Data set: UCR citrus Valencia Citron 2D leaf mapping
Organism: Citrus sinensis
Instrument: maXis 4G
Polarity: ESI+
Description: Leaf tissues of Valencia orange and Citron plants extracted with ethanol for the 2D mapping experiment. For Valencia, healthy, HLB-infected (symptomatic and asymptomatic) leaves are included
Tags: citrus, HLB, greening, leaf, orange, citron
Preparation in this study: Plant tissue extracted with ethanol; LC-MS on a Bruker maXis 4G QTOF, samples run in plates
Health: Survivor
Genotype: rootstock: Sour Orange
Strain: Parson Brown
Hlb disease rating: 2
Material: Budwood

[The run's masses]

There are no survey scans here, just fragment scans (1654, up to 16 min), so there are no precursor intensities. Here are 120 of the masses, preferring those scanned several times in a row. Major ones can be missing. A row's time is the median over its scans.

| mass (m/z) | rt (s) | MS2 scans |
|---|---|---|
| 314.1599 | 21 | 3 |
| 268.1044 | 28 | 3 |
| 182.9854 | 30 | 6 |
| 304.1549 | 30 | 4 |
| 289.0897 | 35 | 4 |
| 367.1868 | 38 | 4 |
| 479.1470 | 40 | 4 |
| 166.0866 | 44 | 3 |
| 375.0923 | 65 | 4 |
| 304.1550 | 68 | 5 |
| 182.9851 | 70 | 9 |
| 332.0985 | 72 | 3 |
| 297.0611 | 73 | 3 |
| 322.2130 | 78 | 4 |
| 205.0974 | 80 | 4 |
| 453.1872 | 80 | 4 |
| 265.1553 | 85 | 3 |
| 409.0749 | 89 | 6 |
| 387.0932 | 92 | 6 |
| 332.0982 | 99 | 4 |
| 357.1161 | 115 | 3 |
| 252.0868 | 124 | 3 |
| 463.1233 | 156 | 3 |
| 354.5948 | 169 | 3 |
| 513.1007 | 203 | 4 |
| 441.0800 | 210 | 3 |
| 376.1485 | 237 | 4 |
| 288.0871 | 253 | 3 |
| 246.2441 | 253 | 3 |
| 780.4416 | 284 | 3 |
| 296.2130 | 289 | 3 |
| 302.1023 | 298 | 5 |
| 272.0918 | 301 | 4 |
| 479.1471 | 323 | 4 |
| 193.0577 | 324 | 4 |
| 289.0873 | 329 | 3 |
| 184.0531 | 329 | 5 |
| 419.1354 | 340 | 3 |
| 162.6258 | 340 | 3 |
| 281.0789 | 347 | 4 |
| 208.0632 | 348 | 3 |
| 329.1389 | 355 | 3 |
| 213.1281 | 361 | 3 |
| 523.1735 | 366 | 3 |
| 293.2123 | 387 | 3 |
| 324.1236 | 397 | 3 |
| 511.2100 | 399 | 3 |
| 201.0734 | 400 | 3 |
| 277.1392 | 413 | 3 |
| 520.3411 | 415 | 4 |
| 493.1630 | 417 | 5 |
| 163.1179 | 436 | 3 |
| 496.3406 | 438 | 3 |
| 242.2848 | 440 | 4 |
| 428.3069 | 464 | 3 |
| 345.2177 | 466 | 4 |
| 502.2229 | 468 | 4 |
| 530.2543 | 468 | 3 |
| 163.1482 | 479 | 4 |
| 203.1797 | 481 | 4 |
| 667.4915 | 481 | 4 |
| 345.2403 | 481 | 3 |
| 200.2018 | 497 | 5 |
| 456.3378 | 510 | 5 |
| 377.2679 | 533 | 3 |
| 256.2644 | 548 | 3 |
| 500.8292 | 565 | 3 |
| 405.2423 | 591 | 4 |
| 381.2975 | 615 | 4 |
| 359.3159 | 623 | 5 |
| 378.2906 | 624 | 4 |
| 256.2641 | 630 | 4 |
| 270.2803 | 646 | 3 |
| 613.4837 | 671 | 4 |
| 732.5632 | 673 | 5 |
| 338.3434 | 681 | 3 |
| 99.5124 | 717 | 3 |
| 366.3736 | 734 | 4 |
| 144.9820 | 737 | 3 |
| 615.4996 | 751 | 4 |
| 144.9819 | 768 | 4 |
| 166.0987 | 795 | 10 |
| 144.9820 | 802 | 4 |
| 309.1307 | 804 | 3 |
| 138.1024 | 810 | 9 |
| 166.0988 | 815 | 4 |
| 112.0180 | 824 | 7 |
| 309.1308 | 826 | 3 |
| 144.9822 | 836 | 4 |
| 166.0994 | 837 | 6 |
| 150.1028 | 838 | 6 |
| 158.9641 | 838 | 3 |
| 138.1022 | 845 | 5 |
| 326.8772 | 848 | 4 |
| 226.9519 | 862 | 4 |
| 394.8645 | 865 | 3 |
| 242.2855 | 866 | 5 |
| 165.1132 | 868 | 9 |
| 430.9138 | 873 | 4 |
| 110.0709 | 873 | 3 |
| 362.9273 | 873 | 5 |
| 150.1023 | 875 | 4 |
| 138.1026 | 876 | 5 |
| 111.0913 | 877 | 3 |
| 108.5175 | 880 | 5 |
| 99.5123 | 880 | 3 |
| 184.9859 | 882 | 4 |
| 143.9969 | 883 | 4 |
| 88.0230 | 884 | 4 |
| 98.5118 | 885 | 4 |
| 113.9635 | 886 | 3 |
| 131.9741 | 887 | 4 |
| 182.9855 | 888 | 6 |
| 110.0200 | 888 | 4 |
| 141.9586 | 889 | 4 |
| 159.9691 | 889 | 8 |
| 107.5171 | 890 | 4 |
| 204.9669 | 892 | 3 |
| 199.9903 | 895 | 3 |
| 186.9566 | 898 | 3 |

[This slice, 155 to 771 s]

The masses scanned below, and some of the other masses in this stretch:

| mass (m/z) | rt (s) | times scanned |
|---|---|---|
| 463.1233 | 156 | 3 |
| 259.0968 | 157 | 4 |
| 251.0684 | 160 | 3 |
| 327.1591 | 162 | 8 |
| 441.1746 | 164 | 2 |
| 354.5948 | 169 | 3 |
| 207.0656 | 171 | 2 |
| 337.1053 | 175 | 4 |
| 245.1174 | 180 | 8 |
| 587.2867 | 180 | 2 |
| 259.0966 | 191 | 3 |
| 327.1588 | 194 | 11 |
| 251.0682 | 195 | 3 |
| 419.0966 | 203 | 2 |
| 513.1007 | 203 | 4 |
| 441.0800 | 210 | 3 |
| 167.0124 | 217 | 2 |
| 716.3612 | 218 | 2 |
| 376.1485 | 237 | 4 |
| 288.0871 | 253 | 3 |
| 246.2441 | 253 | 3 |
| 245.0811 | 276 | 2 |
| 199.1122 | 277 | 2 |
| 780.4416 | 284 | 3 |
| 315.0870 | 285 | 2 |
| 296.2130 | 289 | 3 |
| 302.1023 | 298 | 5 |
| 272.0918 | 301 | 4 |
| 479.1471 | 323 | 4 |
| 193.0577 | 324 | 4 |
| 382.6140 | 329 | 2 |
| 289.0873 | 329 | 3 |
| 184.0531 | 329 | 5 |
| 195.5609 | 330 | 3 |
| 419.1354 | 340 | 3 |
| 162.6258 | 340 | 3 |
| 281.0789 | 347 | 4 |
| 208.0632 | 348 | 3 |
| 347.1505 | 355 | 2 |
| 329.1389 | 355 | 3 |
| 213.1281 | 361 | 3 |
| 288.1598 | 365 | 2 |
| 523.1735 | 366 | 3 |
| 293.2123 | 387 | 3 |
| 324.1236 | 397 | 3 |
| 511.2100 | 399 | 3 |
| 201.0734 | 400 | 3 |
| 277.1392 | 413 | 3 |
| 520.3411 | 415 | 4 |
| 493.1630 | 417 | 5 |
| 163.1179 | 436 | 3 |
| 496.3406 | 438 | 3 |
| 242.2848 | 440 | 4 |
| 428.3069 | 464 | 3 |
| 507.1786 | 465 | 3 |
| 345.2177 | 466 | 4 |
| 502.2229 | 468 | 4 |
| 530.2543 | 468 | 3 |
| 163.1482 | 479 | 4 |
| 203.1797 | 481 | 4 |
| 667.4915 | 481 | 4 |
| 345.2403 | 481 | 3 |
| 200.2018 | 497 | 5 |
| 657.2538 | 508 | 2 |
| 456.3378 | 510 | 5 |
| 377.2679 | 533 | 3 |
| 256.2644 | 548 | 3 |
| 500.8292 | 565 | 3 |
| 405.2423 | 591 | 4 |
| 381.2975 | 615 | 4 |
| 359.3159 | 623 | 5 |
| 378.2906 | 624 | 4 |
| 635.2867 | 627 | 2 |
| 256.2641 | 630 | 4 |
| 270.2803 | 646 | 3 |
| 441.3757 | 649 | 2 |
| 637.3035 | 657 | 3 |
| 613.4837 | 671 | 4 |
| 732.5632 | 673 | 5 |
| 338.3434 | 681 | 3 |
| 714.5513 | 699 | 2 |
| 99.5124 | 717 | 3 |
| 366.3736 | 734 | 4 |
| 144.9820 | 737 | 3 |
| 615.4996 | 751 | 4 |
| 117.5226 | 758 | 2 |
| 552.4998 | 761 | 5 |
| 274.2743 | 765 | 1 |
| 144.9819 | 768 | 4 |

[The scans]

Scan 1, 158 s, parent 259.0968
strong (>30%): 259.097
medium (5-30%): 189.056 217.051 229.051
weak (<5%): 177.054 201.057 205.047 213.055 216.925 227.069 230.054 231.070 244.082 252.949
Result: Likely formula C15H14O4 ([M+H]+, ion C15H15O4+).
Annotated peaks: 259.097: precursor; 229.051: C13H9O4+ (loss of C2H6); 227.069: C14H11O3+ (loss of CH4O); 217.051: C12H9O4+ (loss of C3H6); 213.055: C13H9O3+ (loss of C2H6O); 189.056: C11H9O3+ (loss of C4H6O); 177.054: C10H9O3+ (loss of C5H6O)

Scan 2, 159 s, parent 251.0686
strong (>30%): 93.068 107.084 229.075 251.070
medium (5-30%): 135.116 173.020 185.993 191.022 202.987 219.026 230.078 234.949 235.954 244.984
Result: Best ion formula, uncertain: C14H12NaO3+. Another ion of the same compound would help confirm this. Some main peaks are unassigned, so the spectrum may be mixed.

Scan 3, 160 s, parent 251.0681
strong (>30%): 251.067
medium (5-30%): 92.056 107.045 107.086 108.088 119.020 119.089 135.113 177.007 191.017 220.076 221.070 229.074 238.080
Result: Best ion formula, uncertain: C14H12NaO3+. Another ion of the same compound would help confirm this.

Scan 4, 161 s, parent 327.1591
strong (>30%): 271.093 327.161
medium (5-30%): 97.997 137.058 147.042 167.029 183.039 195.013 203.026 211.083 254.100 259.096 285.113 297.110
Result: Best ion formula, uncertain: C20H23O4+. Some main peaks are unassigned, so the spectrum may be mixed.

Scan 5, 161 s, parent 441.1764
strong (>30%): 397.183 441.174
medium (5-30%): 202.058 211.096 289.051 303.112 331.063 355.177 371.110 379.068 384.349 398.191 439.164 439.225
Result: Best ion formula, uncertain: C19H30NaO10+. A better scan would help confirm this.

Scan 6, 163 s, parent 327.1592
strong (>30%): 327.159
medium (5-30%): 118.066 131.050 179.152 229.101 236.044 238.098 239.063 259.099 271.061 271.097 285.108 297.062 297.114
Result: The ion is C20H23O4+. A better scan would help confirm this.

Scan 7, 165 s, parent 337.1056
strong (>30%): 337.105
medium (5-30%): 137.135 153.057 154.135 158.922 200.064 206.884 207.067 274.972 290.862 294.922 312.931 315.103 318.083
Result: Best ion formula, uncertain: C18H18NaO5+. A better scan would help confirm this.

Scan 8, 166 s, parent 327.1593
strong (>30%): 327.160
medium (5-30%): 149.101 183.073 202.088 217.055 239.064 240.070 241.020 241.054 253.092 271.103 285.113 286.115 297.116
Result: Best ion formula, uncertain: C20H23O4+. A better scan would help confirm this.

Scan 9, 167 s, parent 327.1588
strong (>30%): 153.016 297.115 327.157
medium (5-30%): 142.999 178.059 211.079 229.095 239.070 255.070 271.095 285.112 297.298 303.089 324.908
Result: Best ion formula, uncertain: C20H23O4+. Some main peaks are unassigned, so the spectrum may be mixed.

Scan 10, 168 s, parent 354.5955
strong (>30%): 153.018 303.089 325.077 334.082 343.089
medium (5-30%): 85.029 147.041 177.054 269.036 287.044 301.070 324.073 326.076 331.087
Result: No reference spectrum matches. No formula scored well. Small ions: 85.029 C4H5O2+.

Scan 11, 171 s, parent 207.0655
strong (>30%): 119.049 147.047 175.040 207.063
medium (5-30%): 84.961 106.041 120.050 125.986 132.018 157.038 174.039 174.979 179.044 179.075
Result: [M+H-H2O]+ of C11H12O5; best candidate, uncertain: Sinapic acid, COc1cc(C=CC(=O)O)cc(OC)c1O. A better scan would help confirm this.
Annotated peaks: 207.063: precursor; 175.040: C10H7O3+ (loss of CH4O); 119.049: C8H7O+ (loss of C3H4O3)
Chance of each structure for C11H12O5 [M+H-H2O]+: 0.63 Sinapic acid, COc1cc(C=CC(=O)O)cc(OC)c1O; 0.08 3-(3,4-dihydroxy-5-methoxyphenyl)-2-methylprop-2-enoic acid, COc1cc(C=C(C)C(=O)O)cc(O)c1O; 0.03 3-(4-hydroxy-2,5-dimethoxyphenyl)prop-2-enoic acid, COc1cc(C=CC(=O)O)c(OC)cc1O; 0.03 3-(3-hydroxy-2,4-dimethoxyphenyl)prop-2-enoic acid, COc1ccc(C=CC(=O)O)c(OC)c1O; 0.23 not listed

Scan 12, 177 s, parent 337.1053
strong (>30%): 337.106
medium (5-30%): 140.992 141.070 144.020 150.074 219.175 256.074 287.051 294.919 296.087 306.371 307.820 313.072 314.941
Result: Best ion formula, uncertain: C18H18NaO5+. A better scan would help confirm this.

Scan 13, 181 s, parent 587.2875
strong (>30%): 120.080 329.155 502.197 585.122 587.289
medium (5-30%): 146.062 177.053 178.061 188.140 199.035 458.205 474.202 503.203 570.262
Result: Likely formula C33H38N4O6 ([M+H]+, ion C33H39N4O6+). A better scan would help confirm this.
Annotated peaks: 587.289: precursor; 570.262: C33H36N3O6+ (loss of NH3); 502.197: C28H28N3O6+ (loss of C5H11N); 458.205: C27H28N3O4+ (loss of C6H11NO2); 329.155: C23H21O2+; 199.035: C7H7N2O5+; 178.061: C8H8N3O2+; 120.080: C8H10N+

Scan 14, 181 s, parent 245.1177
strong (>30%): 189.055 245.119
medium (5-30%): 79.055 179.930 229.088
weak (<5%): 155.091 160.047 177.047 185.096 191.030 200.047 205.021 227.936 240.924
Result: Likely formula C15H16O3 ([M+H]+, ion C15H17O3+).
Annotated peaks: 245.119: precursor; 189.055: C11H9O3+ (loss of C4H8); 185.096: C13H13O+ (loss of C2H4O2); 79.055: C6H7+ (loss of C9H10O3)
Chance of each structure for C15H16O3 [M+H]+: 0.34 Osthole, COc1ccc2ccc(=O)oc2c1CC=C(C)C; 0.06 2-tert-butyl-4-methylidenechromene-6-carboxylic acid, C=C1C=C(C(C)(C)C)Oc2ccc(C(=O)O)cc21; 0.60 not listed

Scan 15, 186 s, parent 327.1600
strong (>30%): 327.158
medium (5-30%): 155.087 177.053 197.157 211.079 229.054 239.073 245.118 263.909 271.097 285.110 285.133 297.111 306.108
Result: Best ion formula, uncertain: C20H23O4+.

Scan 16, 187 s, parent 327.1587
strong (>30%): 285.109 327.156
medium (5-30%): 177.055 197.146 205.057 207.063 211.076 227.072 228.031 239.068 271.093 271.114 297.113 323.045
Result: The ion is C20H23O4+. Some main peaks are unassigned, so the spectrum may be mixed.

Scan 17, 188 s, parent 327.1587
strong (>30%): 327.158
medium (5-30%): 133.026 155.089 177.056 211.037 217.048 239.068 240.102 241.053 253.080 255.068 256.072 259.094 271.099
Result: Likely formula C20H22O4 ([M+H]+, ion C20H23O4+).

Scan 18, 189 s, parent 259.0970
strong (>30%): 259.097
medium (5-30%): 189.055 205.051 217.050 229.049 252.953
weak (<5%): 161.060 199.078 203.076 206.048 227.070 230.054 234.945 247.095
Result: Likely formula C15H14O4 ([M+H]+, ion C15H15O4+).
Annotated peaks: 259.097: precursor; 229.049: C13H9O4+ (loss of C2H6); 227.070: C14H11O3+ (loss of CH4O); 217.050: C12H9O4+ (loss of C3H6); 205.051: C11H9O4+ (loss of C4H6); 189.055: C11H9O3+ (loss of C4H6O); 161.060: C10H9O2+ (loss of C5H6O2)

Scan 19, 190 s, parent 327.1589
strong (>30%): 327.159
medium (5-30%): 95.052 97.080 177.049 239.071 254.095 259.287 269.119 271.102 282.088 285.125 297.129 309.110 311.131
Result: Best ion formula, uncertain: C20H23O4+. Some main peaks are unassigned, so the spectrum may be mixed.

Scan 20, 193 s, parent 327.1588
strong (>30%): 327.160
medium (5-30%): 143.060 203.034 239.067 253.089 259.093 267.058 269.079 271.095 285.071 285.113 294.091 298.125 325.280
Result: Best ion formula, uncertain: C20H23O4+.

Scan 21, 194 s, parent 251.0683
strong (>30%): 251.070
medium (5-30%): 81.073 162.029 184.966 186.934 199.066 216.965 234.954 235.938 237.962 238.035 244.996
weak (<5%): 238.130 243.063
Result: Best ion formula, uncertain: C14H12NaO3+. Another ion of the same compound would help confirm this.

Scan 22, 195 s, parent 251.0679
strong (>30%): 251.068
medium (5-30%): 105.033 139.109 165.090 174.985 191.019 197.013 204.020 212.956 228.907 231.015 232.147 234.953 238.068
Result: The ion is C14H12NaO3+. Another ion of the same compound would help confirm this.

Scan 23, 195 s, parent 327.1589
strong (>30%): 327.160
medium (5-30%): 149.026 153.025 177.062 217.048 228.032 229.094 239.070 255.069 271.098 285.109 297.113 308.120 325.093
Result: The ion is C20H23O4+.

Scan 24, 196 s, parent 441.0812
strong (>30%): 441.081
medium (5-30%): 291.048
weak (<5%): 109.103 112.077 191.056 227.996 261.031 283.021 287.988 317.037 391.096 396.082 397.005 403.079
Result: Best ion formula, uncertain: C20H18NaO10+. Another ion of the same compound would help confirm this.

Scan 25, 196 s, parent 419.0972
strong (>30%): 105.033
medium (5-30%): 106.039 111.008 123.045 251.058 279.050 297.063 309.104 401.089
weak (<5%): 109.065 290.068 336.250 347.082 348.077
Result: Best ion formula, uncertain: C20H19O10+. A better scan would help confirm this.
Annotated peaks: 401.089: C20H17O9+ (loss of H2O); 279.050: C13H11O7+ (loss of C7H8O3); 123.045: C7H7O2+; 111.008: C5H3O3+; 109.065: C7H9O+; 105.033: C7H5O+

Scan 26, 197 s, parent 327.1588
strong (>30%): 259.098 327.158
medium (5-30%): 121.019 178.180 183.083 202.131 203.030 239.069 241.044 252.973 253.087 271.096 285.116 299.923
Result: Likely formula C20H22O4 ([M+H]+, ion C20H23O4+).

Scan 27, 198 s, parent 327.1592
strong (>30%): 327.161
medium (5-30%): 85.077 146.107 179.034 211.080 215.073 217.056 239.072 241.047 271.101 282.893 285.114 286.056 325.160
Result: Best ion formula, uncertain: C20H23O4+.

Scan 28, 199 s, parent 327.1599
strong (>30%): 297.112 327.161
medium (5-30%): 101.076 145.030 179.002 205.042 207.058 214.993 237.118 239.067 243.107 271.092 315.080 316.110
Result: Best ion formula, uncertain: C20H23O4+. Some main peaks are unassigned, so the spectrum may be mixed.

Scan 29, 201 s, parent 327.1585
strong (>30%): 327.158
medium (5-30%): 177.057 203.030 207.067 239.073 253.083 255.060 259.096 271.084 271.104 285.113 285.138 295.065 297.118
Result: Best ion formula, uncertain: C20H23O4+.

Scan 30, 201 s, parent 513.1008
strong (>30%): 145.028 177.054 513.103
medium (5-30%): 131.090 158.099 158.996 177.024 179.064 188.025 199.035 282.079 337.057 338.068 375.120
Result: Best ion formula, uncertain: C23H22NaO12+. A better scan would help confirm this.

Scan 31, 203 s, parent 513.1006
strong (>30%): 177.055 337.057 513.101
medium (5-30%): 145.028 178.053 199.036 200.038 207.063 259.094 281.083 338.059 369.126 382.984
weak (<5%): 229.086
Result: Best ion formula, uncertain: C23H22NaO12+.
Annotated peaks: 513.101: precursor; 337.057: C15H13O9+ (loss of C8H9NaO3); 229.086: C14H13O3+; 199.036: C10H8NaO3+; 177.055: C10H9O3+; 145.028: C9H5O2+

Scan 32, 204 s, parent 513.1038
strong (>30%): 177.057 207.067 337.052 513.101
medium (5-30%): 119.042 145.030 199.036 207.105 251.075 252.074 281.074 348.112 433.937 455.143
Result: Best ion formula, uncertain: C23H22NaO12+. A better scan would help confirm this.

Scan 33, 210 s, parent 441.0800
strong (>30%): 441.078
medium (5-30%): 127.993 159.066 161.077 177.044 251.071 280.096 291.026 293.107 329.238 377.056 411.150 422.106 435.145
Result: The ion is C20H18NaO10+. Another ion of the same compound would help confirm this.

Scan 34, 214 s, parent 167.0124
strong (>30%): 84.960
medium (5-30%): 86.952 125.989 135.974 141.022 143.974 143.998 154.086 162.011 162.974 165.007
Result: Likely inorganic or metal-containing ion.

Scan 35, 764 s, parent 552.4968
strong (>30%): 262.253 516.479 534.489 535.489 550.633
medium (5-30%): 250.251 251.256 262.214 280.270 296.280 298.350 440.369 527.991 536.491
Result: Best ion formula, uncertain: C34H66NO4+.
Annotated peaks: 534.489: C34H64NO3+ (loss of H2O); 516.479: C34H62NO2+ (loss of 2 H2O); 440.369: C26H50NO4+ (loss of C8H16); 262.253: C18H32N+; 250.251: C17H32N+

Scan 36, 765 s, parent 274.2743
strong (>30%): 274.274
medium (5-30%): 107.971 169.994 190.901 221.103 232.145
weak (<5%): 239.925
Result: Best ion formula, uncertain: C16H36NO2+.

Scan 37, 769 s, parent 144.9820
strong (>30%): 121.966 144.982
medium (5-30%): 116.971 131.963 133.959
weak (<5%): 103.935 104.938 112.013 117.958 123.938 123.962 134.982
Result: Likely inorganic or metal-containing ion.

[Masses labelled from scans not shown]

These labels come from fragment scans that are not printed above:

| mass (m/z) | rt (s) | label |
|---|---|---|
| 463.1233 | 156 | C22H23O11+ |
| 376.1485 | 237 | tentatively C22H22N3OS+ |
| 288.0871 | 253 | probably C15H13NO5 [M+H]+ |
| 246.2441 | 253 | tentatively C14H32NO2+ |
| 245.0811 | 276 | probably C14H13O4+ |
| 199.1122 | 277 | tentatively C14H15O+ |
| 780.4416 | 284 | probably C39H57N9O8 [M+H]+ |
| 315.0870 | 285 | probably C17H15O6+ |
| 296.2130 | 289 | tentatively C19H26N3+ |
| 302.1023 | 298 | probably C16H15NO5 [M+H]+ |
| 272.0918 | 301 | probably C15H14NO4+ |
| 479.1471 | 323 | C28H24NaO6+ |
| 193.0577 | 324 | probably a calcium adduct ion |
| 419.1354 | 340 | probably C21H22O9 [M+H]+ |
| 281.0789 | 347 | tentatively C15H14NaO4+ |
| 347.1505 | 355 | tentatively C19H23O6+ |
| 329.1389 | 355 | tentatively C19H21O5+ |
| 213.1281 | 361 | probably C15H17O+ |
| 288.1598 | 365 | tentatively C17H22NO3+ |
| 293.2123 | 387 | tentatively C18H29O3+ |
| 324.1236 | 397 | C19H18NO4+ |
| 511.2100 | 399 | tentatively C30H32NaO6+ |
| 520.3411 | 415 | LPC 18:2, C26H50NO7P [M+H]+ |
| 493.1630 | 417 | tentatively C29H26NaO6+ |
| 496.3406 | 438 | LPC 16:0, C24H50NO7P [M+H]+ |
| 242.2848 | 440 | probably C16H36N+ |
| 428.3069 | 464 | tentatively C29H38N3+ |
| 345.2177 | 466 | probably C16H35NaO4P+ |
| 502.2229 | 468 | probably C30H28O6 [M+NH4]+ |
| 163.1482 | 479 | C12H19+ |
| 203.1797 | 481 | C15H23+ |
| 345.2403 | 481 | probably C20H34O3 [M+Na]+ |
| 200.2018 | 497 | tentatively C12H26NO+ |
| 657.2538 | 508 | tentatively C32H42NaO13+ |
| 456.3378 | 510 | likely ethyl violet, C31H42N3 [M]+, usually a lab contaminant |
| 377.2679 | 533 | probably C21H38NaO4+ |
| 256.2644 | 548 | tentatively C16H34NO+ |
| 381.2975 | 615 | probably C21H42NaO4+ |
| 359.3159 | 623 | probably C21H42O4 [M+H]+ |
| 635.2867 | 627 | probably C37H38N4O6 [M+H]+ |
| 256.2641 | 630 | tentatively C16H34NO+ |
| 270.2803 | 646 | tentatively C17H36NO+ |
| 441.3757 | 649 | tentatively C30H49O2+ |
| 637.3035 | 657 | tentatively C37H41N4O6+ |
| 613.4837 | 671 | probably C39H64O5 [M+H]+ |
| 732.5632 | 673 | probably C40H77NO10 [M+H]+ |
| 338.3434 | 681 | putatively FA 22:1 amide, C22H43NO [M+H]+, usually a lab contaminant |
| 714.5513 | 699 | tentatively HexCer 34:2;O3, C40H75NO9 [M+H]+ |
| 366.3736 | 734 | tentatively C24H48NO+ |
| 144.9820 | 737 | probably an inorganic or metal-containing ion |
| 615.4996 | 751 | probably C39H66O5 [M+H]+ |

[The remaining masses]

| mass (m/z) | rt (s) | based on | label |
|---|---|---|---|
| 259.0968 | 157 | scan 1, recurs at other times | probably C15H14O4 [M+H]+ (perhaps background, or a peak's tail) |
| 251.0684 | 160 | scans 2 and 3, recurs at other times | tentatively C14H12NaO3+ (the spectrum may be mixed) (perhaps background, or a peak's tail) |
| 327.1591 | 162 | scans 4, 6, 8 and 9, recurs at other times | tentatively C20H23O4+ (the spectrum may be mixed) (perhaps background, or a peak's tail) |
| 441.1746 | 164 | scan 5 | tentatively C19H30NaO10+ |
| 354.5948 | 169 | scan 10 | unlabelled |
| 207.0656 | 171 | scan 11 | tentatively Sinapic acid, C11H12O5 [M+H-H2O]+ |
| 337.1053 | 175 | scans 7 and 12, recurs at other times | tentatively C18H18NaO5+ (perhaps background, or a peak's tail) |
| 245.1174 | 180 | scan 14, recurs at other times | probably C15H16O3 [M+H]+ (perhaps background, or a peak's tail) |
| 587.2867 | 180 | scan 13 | probably C33H38N4O6 [M+H]+ |
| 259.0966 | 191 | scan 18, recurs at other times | probably C15H14O4 [M+H]+ (perhaps background, or a peak's tail) |
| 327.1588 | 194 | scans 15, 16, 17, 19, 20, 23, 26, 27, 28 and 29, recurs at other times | probably C20H22O4 [M+H]+ (perhaps background, or a peak's tail) |
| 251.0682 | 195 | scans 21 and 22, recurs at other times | tentatively C14H12NaO3+ (perhaps background, or a peak's tail) |
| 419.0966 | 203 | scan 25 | tentatively C20H19O10+ |
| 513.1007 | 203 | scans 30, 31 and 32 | tentatively C23H22NaO12+ |
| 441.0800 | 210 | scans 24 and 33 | tentatively C20H18NaO10+ |
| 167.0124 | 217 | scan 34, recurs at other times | probably an inorganic or metal-containing ion (perhaps background, or a peak's tail) |
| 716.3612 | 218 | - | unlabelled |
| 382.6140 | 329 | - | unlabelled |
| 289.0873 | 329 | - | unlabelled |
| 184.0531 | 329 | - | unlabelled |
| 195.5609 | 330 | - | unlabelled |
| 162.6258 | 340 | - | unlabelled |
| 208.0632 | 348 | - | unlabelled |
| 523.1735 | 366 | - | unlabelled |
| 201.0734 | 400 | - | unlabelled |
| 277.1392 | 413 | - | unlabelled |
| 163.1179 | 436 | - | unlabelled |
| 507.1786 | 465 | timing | probably [M+Na]+ of the molecule that gives 502.2229 (C30H28O6) |
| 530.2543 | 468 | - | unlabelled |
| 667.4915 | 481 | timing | probably [2M+Na]+ of the molecule that gives 345.2403 (C20H34O3) |
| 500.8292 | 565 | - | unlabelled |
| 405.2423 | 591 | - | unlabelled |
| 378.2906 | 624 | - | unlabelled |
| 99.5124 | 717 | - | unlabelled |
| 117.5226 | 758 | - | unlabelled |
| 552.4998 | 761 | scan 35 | tentatively C34H66NO4+ |
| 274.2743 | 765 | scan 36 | tentatively C16H36NO2+ |
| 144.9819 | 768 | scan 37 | probably an inorganic or metal-containing ion |

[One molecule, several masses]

- At 468 s, 2 masses probably come from one molecule, C30H28O6: 502.2229 [M+NH4]+ and 507.1786 [M+Na]+.
- At 481 s, 2 masses probably come from one molecule, C20H34O3: 345.2403 [M+Na]+ and 667.4915 [2M+Na]+.